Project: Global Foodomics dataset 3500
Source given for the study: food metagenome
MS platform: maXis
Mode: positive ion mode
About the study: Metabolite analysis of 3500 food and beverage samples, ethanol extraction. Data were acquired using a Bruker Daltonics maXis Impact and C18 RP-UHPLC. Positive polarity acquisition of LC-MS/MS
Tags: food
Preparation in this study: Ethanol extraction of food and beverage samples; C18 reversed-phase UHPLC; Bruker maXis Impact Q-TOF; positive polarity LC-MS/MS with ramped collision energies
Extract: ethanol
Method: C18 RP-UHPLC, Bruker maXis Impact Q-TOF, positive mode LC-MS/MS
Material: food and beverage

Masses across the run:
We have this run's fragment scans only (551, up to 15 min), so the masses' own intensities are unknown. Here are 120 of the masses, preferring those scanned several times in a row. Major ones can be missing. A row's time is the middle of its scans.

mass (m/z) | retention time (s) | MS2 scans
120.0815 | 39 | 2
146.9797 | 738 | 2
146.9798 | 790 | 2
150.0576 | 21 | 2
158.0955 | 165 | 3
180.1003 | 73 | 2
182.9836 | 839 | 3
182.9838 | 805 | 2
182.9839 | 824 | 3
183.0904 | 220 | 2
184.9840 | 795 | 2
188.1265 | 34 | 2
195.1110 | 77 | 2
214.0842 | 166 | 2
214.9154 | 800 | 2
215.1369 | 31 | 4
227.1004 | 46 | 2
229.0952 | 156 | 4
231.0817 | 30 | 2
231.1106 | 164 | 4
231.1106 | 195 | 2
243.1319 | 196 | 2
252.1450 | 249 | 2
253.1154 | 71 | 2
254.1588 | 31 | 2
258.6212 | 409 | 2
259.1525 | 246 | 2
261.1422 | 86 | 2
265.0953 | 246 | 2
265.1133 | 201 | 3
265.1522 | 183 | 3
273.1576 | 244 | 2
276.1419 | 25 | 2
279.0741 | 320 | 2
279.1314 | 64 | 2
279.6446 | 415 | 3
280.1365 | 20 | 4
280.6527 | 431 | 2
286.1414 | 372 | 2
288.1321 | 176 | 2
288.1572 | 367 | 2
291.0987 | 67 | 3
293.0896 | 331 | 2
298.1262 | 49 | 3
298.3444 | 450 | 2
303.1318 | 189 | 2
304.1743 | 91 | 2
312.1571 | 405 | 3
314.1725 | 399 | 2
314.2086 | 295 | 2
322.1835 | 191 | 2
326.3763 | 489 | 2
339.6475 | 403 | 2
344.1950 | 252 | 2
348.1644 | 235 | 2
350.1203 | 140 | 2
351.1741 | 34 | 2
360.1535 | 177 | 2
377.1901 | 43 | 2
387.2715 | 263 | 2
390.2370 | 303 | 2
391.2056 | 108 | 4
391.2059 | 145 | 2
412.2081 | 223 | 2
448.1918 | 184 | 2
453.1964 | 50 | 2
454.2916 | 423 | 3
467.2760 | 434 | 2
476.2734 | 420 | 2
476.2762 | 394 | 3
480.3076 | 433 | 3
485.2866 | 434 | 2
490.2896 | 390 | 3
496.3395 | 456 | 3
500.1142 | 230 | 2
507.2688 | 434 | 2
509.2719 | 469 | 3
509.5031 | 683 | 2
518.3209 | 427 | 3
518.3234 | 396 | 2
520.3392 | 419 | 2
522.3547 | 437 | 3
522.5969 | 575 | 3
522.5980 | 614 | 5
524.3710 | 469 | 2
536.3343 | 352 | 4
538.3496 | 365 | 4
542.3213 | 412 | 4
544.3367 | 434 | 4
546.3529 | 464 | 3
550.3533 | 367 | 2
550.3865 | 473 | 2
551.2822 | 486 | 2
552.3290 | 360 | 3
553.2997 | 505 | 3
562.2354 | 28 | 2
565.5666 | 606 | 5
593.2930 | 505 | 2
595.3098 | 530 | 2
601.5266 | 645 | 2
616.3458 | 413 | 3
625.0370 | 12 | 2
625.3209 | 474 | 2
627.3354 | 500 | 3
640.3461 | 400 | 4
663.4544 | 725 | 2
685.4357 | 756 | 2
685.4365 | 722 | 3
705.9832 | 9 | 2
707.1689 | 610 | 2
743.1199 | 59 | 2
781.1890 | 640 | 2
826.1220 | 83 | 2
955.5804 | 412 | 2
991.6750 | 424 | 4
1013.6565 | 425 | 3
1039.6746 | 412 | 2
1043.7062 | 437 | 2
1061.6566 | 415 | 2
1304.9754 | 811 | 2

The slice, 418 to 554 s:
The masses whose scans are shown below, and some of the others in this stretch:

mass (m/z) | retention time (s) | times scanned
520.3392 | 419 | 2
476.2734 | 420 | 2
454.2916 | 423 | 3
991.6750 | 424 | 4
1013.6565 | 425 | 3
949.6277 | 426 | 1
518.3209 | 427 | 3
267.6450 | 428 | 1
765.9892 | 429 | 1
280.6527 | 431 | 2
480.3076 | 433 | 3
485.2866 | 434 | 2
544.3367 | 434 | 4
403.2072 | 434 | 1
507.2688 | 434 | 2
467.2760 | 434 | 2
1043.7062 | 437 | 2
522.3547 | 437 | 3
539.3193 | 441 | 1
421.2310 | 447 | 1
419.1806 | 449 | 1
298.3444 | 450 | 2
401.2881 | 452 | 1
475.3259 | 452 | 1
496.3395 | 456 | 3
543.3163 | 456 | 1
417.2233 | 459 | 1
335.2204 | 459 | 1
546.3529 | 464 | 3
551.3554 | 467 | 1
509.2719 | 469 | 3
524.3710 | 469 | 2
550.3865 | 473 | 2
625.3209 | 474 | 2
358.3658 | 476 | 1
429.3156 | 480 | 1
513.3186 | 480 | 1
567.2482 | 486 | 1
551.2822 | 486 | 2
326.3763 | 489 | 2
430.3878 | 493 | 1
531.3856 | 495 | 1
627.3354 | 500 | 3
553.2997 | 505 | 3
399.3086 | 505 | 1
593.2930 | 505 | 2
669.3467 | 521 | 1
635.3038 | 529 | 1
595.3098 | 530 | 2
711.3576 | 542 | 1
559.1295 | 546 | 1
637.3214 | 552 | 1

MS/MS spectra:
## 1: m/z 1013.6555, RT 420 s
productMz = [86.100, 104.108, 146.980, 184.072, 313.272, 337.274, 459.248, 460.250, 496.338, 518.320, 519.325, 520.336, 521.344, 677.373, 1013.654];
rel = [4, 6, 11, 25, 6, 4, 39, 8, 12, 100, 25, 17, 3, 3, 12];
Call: Ion formula C48H100N2NaO14P2+; adduct and structure open.
Peaks:
- 104.108 C5H14NO+
- 1013.654 precursor

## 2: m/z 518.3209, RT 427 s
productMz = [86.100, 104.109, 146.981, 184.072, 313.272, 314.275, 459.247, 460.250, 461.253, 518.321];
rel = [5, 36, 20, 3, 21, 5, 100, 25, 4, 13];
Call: Lipid LPC 16:0 (C24H50NO7P, [M+Na]+); chains and positions are not fixed.
Peaks:
- 146.981 C2H5NaO4P+
- 313.272 C19H37O3+
- 459.247 C21H41NaO7P+ loss of C3H9N
- 518.321 precursor

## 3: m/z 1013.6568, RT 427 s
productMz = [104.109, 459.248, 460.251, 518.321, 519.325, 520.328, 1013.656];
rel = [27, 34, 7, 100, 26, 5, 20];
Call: Elutes with scan 2, and together they fit one molecule, C24H50NO7P, as [M+Na]+ there and [2M+Na]+ here. The ion is then C48H100N2NaO14P2+.

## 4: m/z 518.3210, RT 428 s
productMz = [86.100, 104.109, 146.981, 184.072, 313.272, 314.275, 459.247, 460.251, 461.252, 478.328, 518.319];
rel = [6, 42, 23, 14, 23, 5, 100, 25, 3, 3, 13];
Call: Lipid LPC 16:0 (C24H50NO7P, [M+Na]+); chains and positions are not fixed.
Peaks:
- 146.981 C2H5NaO4P+
- 313.272 C19H37O3+
- 459.247 C21H41NaO7P+ loss of C3H9N
- 518.319 precursor

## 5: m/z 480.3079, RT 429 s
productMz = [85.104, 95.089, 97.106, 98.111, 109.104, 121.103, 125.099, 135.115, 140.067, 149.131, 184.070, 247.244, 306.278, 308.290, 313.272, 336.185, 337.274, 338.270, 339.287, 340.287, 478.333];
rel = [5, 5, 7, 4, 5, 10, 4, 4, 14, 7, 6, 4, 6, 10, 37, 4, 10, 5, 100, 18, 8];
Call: Ion formula C23H47NO7P+; adduct and structure open. Likely class: Glycerophospholipids.
Peaks:
- 121.103 C9H13+
- 135.115 C10H15+
- 149.131 C11H17+
- 247.244 C18H31+
- 306.278 C20H36NO+
- 313.272 C19H37O3+
- 337.274 C21H37O3+
- 338.270 C20H36NO3+
- 339.287 C21H39O3+

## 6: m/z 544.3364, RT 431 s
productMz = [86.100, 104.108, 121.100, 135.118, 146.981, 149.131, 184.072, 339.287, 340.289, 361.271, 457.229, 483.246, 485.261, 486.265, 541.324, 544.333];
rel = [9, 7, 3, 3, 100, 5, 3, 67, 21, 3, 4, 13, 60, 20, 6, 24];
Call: C26H52NNaO7P+; most likely C26H52NO7P as [M+Na]+. No structure assigned.
Peaks:
- 104.108 C5H14NO+
- 146.981 C2H5NaO4P+
- 485.261 C23H43NaO7P+ loss of C3H9N
- 544.333 precursor

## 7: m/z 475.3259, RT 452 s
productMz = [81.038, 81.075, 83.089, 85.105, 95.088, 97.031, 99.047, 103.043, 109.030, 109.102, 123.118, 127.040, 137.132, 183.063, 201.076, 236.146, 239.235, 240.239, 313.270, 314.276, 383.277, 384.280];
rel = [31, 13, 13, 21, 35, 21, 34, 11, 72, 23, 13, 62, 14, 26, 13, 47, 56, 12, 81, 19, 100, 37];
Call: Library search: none. Formula: undetermined. Small ions: 123.118 C9H15+, 109.102 C8H13+.

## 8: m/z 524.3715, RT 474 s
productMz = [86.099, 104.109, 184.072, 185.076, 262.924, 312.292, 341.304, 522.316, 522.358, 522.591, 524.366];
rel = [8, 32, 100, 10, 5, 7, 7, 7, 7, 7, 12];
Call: C26H54NO7P, [M+H]+: LPC 18:0 or an isomer (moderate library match). The isomer LPC 18:0 or its isomer PC O-18:0 fits about as well.
Peaks:
- 104.109 C5H14NO+
- 184.072 C5H15NO4P+
- 341.304 C21H41O3+
- 524.366 precursor

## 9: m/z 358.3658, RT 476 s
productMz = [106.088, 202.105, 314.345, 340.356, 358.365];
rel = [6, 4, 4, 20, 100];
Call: Tentative composition C22H48NO2+.
Peaks:
- 106.088 C4H12NO2+
- 314.345 C20H44NO+ loss of C2H4O
- 340.356 C22H46NO+ loss of H2O
- 358.365 precursor

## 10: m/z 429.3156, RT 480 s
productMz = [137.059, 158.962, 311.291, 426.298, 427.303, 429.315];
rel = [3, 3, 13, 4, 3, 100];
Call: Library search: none. Candidate ion formulas, none certain: C24H45O6+, score 0.12.

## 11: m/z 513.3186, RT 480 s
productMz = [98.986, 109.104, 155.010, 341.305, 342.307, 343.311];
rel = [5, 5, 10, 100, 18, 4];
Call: Probably LPG 18:0, C24H49O9P, as [M+H]+.
Peaks:
- 155.010 C3H8O5P+
- 341.305 C21H41O3+

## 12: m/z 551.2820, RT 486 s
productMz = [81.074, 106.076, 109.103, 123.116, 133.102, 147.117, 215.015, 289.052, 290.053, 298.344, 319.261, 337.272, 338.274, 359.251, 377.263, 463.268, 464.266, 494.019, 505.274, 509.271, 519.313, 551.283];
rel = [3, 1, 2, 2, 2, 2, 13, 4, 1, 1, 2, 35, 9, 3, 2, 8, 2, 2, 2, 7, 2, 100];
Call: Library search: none. Candidate ion formulas, none certain: C30H39N4O6+, score 0.14. Precursor loses C2H2O to 509.271.

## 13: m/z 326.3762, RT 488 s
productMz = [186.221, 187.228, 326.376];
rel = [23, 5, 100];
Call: [M]+ of C22H48N: Didecyl-dimethylammonium, CCCCCCCCCC[N+](C)(C)CCCCCCCCCC, or an isomer much like it.
Peaks:
- 186.221 C12H28N+
- 326.376 precursor

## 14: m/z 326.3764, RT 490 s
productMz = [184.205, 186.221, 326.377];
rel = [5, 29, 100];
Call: [M]+ of C22H48N; probably Didecyl-dimethylammonium, CCCCCCCCCC[N+](C)(C)CCCCCCCCCC or a near isomer. Likely class: Organonitrogen compounds. This scan alone may not settle the call.
Peaks:
- 184.205 C12H26N+
- 186.221 C12H28N+
- 326.377 precursor

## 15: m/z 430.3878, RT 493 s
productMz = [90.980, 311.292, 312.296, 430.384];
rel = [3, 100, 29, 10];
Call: Tentatively bis(2-hydroxyethyl)-methyl-(2-octadecanoyloxyethyl)azanium, CCCCCCCCCCCCCCCCCC(=O)OCC[N+](C)(CCO)CCO or a related isomer (C25H52NO4, [M]+).
Peaks:
- 311.292 C20H39O2+
- 430.384 precursor

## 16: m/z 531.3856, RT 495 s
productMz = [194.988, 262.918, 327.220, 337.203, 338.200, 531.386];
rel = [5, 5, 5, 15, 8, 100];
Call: Tentative composition C27H56NaO8+. Another ion of the same compound would help confirm this.

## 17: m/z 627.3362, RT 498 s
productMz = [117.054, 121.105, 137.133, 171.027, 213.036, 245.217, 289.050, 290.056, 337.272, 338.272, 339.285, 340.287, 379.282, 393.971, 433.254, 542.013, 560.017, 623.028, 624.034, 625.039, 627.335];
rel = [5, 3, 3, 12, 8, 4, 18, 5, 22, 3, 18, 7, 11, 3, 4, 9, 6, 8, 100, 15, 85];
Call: Tentative composition C30H52NaO12+. This scan alone may not settle the call.

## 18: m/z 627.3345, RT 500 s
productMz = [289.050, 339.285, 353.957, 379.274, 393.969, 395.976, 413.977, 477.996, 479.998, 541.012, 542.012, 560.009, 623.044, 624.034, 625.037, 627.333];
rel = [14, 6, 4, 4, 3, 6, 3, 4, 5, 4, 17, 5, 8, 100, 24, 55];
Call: Tentative composition C30H52NaO12+. This scan alone may not settle the call. Much of the strong signal is not assigned to this ion.

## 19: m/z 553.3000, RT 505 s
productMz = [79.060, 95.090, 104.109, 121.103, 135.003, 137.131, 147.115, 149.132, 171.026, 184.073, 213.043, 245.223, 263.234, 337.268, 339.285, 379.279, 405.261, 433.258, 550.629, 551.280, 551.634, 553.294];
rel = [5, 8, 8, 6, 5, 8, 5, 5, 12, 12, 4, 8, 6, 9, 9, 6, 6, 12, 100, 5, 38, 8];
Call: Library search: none. Formula: undetermined. Small ions: 121.103 C9H13+, 104.109 C5H14NO+.

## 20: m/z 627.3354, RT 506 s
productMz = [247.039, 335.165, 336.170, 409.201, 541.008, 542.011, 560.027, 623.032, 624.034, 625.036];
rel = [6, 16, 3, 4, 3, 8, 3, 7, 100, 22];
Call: C30H52NaO12+; most likely C30H52O12 as [M+Na]+. No structure assigned. Much of the strong signal is not assigned to this ion.

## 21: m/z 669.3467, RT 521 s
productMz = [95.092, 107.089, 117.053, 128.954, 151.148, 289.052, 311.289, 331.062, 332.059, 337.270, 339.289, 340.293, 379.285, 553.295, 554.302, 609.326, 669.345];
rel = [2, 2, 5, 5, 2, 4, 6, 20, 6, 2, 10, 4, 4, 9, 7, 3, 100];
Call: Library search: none. Formula: undetermined. Precursor loses C2H4O2 to 609.326. Small ions: 117.053 C5H9O3+.

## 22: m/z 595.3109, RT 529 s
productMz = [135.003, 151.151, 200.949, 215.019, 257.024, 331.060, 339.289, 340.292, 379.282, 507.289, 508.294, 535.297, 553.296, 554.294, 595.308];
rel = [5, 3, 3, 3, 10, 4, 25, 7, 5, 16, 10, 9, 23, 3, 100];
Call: Tentatively CCCCCCCCC=CCCCCCCCC(=O)OCC(O)COC(=O)C(OC(C)=O)C(OC(C)=O)C(=O)O or a related isomer (C29H48O11, [M+Na]+).
Peaks:
- 215.019 C8H7O7+
- 331.060 C11H16NaO10+
- 553.296 C27H46NaO10+ loss of C2H2O
- 595.308 precursor

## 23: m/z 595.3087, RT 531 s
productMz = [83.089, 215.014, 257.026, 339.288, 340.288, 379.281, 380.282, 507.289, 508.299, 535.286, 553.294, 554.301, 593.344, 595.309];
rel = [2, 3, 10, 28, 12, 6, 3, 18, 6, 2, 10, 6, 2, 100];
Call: Tentatively CCCCCCCCC=CCCCCCCCC(=O)OCC(O)COC(=O)C(OC(C)=O)C(OC(C)=O)C(=O)O or a related isomer (C29H48O11, [M+Na]+).
Peaks:
- 535.286 C27H44NaO9+ loss of C2H4O2
- 553.294 C27H46NaO10+ loss of C2H2O
- 595.309 precursor

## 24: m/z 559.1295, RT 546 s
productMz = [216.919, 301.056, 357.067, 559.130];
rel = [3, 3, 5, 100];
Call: Likely siloxane background ion. This scan alone may not settle the call.

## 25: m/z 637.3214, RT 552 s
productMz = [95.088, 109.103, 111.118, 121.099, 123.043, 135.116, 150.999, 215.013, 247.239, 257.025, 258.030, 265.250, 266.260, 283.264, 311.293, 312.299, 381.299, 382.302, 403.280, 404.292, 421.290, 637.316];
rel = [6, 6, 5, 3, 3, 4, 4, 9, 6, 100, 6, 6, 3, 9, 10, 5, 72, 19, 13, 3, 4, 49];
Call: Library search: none. Candidate ion formulas, none certain: C33H49O12+, score 0.20. Small ions: 111.118 C8H15+.

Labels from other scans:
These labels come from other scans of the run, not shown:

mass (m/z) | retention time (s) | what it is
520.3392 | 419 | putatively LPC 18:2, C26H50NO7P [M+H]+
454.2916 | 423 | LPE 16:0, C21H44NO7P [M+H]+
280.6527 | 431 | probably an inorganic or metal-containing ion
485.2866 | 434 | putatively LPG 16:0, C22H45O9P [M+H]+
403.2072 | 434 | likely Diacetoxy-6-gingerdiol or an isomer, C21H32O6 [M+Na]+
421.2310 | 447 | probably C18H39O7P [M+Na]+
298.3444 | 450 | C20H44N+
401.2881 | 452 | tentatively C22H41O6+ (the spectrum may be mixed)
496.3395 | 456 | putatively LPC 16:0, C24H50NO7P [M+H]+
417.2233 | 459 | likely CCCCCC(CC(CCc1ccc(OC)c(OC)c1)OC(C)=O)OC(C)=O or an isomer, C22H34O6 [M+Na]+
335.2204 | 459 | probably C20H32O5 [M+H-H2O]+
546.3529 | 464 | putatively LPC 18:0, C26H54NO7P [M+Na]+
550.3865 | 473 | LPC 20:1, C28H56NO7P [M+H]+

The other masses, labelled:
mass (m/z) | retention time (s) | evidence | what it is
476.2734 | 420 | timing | probably [M+Na]+ of the molecule that gives 454.2916 (LPE 16:0)
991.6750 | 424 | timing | probably [2M+H]+ of the molecule that gives 518.3209 (LPC 16:0)
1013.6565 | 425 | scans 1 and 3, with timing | probably [2M+Na]+ of the molecule that gives 518.3209 (LPC 16:0)
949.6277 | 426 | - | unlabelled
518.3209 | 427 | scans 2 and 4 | LPC 16:0, C24H50NO7P [M+Na]+
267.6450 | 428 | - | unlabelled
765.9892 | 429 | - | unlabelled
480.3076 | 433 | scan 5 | C23H47NO7P+
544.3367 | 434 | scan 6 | probably C26H52NO7P [M+Na]+
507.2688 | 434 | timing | probably [M+Na]+ of the molecule that gives 485.2866 (putatively LPG 16:0)
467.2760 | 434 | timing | probably [M+H-H2O]+ of the molecule that gives 485.2866 (putatively LPG 16:0)
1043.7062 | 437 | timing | probably [2M+H]+ of the molecule that gives 544.3367 (C26H52NO7P)
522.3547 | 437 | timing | probably [M+H]+ of the molecule that gives 544.3367 (C26H52NO7P)
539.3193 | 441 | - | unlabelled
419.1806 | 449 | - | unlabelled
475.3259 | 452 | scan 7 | unlabelled
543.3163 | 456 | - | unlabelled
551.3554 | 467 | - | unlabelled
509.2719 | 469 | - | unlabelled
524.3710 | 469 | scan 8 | tentatively LPC 18:0 or an isomer, C26H54NO7P [M+H]+
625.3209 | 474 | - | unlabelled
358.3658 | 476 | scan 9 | tentatively C22H48NO2+
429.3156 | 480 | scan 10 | unlabelled
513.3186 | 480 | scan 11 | likely LPG 18:0, C24H49O9P [M+H]+
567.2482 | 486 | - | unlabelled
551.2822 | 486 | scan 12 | unlabelled
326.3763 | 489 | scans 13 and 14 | Didecyl-dimethylammonium or an isomer, C22H48N [M]+, usually a lab contaminant
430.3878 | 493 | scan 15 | tentatively bis(2-hydroxyethyl)-methyl-(2-octadecanoyloxyethyl)azanium or an isomer, C25H52NO4 [M]+, usually a lab contaminant
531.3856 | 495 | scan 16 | tentatively C27H56NaO8+
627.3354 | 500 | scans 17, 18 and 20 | probably C30H52O12 [M+Na]+ (the spectrum may be mixed)
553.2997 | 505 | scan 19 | unlabelled
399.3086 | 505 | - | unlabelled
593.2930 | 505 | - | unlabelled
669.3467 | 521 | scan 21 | unlabelled
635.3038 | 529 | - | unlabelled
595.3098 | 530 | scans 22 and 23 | tentatively CCCCCCCCC=CCCCCCCCC(=O)OCC(O)COC(=O)C(OC(C)=O)C(OC(C)=O)C(=O)O or an isomer, C29H48O11 [M+Na]+
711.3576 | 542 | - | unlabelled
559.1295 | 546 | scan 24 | probably a siloxane background ion
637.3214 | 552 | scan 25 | unlabelled

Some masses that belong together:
- At 423 s, 2 masses probably come from one molecule, LPE 16:0 (C21H44NO7P): 454.2916 [M+H]+ and 476.2734 [M+Na]+.
- At 427 s, 3 masses probably come from one molecule, LPC 16:0 (C24H50NO7P): 518.3209 [M+Na]+, 991.6750 [2M+H]+ and 1013.6565 [2M+Na]+.
- At 434 s, 3 masses probably come from one molecule, putatively LPG 16:0 (C22H45O9P): 485.2866 [M+H]+, 507.2688 [M+Na]+ and 467.2760 [M+H-H2O]+.
- At 434 s, 3 masses probably come from one molecule, C26H52NO7P: 544.3367 [M+Na]+, 522.3547 [M+H]+ and 1043.7062 [2M+H]+.